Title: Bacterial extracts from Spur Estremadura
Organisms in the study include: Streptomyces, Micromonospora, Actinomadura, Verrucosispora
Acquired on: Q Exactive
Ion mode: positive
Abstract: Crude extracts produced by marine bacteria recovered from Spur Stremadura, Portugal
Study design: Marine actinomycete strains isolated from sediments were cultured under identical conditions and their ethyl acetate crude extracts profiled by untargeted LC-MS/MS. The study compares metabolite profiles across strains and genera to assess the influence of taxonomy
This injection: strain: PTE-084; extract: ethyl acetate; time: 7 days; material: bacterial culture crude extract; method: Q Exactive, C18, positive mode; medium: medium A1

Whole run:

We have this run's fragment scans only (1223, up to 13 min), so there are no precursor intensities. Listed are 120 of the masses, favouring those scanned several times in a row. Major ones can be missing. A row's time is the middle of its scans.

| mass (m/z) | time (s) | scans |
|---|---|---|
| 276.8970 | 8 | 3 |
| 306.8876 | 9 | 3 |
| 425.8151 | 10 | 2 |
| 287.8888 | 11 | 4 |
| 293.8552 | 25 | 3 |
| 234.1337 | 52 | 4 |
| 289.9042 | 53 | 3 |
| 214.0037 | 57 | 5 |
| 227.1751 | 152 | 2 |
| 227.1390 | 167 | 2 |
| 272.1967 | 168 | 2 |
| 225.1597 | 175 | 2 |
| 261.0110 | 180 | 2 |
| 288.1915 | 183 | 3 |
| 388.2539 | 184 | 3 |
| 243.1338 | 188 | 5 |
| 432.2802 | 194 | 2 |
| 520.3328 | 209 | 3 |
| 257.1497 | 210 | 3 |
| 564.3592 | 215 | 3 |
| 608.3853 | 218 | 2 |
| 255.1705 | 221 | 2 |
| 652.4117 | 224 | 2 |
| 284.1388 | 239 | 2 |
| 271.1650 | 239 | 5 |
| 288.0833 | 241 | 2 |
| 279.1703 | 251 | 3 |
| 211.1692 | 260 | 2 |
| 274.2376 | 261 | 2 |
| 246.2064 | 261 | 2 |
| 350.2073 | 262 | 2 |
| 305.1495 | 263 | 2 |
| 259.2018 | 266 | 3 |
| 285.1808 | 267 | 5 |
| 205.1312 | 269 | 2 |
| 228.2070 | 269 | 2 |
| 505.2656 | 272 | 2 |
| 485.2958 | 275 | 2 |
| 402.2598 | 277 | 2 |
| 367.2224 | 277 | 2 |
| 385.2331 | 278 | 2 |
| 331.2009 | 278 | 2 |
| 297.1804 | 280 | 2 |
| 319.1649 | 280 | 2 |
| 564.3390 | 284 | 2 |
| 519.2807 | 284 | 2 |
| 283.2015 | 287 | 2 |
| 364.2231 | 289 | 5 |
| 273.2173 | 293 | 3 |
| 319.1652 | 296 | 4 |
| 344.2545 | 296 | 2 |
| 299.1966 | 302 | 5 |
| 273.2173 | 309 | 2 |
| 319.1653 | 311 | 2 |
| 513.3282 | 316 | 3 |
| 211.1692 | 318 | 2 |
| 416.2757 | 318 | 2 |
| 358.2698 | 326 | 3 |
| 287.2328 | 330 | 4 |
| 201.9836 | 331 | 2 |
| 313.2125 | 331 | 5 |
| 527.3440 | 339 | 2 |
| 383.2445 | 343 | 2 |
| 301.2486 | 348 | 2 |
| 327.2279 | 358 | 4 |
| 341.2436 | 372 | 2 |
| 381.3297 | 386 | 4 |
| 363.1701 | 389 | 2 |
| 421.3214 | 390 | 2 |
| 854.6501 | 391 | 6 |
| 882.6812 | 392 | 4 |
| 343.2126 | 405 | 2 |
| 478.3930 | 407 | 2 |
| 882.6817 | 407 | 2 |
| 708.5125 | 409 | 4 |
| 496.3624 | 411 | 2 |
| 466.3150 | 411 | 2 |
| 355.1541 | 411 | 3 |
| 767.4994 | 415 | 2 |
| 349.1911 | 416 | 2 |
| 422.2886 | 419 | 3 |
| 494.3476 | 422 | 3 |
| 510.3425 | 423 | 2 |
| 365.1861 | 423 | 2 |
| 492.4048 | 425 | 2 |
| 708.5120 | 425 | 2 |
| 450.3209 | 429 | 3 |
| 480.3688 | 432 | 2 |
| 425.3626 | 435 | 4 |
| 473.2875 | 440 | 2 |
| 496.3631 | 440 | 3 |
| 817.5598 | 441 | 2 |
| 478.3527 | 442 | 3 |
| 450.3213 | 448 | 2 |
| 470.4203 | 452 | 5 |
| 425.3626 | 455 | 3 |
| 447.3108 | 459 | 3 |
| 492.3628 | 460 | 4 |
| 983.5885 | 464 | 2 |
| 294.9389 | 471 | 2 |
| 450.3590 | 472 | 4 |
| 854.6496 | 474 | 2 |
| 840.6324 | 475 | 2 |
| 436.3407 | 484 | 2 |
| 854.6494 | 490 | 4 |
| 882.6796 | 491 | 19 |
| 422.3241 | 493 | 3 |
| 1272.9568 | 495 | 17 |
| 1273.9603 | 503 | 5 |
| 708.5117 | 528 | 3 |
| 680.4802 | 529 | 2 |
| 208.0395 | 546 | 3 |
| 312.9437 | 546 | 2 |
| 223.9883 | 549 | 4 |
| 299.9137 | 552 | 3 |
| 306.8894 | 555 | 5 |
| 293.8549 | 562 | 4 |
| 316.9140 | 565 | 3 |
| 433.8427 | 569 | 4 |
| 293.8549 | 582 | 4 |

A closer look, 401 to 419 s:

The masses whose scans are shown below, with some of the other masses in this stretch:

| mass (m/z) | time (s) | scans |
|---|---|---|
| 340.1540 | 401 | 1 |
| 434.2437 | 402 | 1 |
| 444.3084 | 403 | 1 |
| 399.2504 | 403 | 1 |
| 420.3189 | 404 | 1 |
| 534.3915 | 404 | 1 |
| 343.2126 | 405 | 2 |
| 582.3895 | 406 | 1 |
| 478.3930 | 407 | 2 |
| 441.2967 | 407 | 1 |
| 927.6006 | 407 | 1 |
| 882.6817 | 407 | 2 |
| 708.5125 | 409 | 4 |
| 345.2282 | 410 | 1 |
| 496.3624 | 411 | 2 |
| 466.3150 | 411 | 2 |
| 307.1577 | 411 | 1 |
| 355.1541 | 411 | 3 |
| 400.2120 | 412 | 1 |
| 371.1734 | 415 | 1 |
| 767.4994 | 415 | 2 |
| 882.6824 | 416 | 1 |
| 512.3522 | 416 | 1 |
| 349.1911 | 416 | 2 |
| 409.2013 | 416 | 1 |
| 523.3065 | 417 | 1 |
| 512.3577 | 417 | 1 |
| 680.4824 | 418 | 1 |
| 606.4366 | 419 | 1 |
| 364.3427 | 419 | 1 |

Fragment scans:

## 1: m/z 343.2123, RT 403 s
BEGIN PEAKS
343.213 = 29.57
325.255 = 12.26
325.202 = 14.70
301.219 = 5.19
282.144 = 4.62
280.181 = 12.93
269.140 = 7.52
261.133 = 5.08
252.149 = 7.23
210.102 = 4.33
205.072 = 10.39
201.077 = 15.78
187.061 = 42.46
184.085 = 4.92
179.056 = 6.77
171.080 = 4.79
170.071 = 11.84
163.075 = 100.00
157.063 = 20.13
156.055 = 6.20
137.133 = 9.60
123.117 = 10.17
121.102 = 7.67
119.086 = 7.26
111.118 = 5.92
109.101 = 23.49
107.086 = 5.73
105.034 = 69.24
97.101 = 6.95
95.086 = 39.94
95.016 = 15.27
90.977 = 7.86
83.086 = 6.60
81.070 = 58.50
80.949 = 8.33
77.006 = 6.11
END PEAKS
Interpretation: Mass differences fit H2O to 325.202. Formula candidates: C18H31O6+ 0.72; C19H27N4O2+ 0.28. Under C18H31O6+: assigned product ions: 187.061 C8H11O5+, 163.075 C10H11O2+, 105.034 C7H5O+, 81.070 C6H9+.

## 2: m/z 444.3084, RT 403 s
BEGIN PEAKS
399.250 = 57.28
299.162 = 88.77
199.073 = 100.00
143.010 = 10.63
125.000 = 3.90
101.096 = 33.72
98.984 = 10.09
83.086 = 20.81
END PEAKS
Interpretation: Mass differences fit C2H7N to 399.250. Peaks explained: 399.250 C18H40O7P+, 299.162 C12H28O6P+, 199.073 C6H16O5P+, 101.096 C6H13O+. C20H47NO7P+; most likely C20H43O7P as [M+NH4]+. No structure assigned. Estimated probability 0.85.
Possible structures for C20H43O7P [M+NH4]+ (probability):
0.10 CCCCCCOCCOP(=O)(OCCOCCCC)OCCOCCCC (in silico)
0.90 other

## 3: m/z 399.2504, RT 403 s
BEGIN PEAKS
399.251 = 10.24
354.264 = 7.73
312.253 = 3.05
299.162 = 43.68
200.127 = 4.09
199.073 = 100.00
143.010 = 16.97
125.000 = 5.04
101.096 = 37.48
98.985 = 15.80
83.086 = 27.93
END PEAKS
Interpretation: Assigned ions: 299.162 C12H28O6P+, 199.073 C6H16O5P+, 101.096 C6H13O+, 83.086 C6H11+. Level 2: Tri(butoxyethyl)phosphate | C18H39O7P | [M+H]+ | CCCCOCCOP(=O)(OCCOCCCC)OCCOCCCC Regioisomers cannot be ruled out by MS2.

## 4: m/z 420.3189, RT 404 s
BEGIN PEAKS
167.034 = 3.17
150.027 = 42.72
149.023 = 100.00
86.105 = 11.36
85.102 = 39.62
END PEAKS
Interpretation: C26H43O4+; most likely C26H42O4 as [M+H]+. No structure assigned. Estimated probability 0.86. Class: Benzene and substituted derivatives. The selected precursor is its M+1 isotope peak.

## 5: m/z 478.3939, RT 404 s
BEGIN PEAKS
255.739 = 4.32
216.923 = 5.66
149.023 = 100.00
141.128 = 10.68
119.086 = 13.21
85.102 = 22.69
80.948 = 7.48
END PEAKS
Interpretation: By mass alone: 119.086 C9H11+, 85.102 C6H13+. Formula candidates: C26H56NO4S+ 0.10.

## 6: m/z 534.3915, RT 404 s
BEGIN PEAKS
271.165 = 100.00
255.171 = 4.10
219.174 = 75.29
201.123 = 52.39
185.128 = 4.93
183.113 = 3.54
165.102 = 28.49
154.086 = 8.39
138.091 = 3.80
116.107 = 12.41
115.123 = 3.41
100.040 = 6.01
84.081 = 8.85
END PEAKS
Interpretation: By mass alone: 116.107 C6H14NO+, 100.040 C4H6NO2+, 84.081 C5H10N+. Formula candidates: C30H52N3O5+ 0.08.

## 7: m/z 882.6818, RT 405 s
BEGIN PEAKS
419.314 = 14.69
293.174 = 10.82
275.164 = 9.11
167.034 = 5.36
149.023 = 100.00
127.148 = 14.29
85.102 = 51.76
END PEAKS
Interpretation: By mass alone: 127.148 C9H19+, 85.102 C6H13+.

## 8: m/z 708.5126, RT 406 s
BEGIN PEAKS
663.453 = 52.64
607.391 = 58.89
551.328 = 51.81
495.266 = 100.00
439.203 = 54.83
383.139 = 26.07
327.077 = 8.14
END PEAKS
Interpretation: Formula candidates: C37H76NO7P2+ 0.08.

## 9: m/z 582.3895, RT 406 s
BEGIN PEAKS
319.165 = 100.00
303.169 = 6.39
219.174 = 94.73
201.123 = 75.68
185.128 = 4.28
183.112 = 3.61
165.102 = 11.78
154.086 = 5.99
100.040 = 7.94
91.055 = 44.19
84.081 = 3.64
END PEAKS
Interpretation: By mass alone: 100.040 C4H6NO2+, 91.055 C7H7+. Possible markers: 91.055 (benzyl or tropylium). Formula candidates: C34H52N3O5+ 0.15.

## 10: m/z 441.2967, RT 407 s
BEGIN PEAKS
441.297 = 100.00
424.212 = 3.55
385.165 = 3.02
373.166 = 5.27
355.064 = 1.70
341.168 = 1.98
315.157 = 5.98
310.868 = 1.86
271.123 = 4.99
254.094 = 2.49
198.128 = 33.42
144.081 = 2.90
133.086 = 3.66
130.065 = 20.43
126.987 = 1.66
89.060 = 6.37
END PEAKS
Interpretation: Best ion formula, uncertain: C26H42NaO4+. This ion alone may not settle the call.

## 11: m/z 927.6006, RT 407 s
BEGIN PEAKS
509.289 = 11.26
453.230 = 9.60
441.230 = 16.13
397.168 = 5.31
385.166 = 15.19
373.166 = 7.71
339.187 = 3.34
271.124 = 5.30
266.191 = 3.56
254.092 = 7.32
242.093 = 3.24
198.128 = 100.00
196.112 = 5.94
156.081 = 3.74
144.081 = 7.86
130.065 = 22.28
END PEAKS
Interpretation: By mass alone: 144.081 C10H10N+, 130.065 C9H8N+. Possible markers: 130.065 (indole methylene).

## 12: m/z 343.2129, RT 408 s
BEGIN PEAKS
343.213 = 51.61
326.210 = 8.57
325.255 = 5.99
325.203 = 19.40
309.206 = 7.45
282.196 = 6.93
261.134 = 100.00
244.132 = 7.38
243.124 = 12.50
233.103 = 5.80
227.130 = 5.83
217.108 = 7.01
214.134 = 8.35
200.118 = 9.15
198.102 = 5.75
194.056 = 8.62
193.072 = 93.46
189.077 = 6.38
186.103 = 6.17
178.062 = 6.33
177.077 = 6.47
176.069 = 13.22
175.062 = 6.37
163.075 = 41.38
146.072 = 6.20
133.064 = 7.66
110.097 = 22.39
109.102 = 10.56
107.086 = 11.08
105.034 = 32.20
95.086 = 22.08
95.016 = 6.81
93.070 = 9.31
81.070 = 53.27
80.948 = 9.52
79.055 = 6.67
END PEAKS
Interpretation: Mass differences fit H2O to 325.203. Formula candidates: C19H27N4O2+ 0.60. If right, neutral C19H26N4O2, [M+H]+. Under C19H27N4O2+: assigned ions: 261.134 C13H17N4O2+, 193.072 C8H9N4O2+.

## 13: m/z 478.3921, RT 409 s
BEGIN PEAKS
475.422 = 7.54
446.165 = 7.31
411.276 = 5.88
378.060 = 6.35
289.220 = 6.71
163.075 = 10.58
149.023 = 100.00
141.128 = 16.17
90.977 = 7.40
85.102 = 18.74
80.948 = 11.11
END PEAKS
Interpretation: By mass alone: 85.102 C6H13+. Formula candidates: C26H56NO4S+ 0.25.

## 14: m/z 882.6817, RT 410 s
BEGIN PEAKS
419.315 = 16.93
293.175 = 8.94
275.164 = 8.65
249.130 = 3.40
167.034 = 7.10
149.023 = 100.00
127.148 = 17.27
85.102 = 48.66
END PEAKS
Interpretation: By mass alone: 127.148 C9H19+, 85.102 C6H13+.

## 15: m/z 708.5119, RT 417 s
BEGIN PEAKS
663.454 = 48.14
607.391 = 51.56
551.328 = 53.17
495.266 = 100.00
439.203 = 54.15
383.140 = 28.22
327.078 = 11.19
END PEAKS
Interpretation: Mass differences fit C2H7N to 663.454. Formula candidates: C44H71NO4P+ 0.09.

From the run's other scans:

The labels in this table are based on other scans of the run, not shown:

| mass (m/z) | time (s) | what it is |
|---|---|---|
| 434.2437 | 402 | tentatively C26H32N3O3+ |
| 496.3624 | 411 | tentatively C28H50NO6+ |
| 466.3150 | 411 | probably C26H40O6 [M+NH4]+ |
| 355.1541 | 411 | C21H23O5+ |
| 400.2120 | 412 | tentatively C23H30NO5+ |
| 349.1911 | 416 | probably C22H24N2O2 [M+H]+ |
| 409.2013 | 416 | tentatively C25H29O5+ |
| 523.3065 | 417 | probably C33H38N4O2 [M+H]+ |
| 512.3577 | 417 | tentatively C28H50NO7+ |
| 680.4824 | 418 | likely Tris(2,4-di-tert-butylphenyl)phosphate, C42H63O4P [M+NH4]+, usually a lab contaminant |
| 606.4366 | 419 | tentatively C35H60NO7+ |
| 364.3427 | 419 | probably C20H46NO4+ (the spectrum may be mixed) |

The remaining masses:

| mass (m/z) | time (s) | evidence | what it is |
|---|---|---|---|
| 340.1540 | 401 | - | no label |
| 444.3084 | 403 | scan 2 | probably C20H43O7P [M+NH4]+ |
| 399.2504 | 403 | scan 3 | putatively Tri(butoxyethyl)phosphate, C18H39O7P [M+H]+, usually a lab contaminant |
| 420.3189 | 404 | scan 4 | perhaps an isotope peak of C26H43O4+ |
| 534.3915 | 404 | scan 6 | no label |
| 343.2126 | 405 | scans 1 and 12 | no label |
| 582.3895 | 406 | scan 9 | no label |
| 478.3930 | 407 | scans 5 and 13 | no label |
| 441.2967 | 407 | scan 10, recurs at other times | tentatively C26H42NaO4+ (perhaps background, or a peak's tail) |
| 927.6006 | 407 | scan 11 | no label |
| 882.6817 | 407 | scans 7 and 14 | no label |
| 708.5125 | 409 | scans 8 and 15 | no label |
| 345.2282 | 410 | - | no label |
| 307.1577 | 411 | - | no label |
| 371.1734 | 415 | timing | probably [M+Na]+ of the molecule that gives 349.1911 (C22H24N2O2) |
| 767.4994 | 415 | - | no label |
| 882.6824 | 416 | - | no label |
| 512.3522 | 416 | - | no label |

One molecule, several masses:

- At 416 s, 2 masses probably come from one molecule, C22H24N2O2: 349.1911 [M+H]+ and 371.1734 [M+Na]+.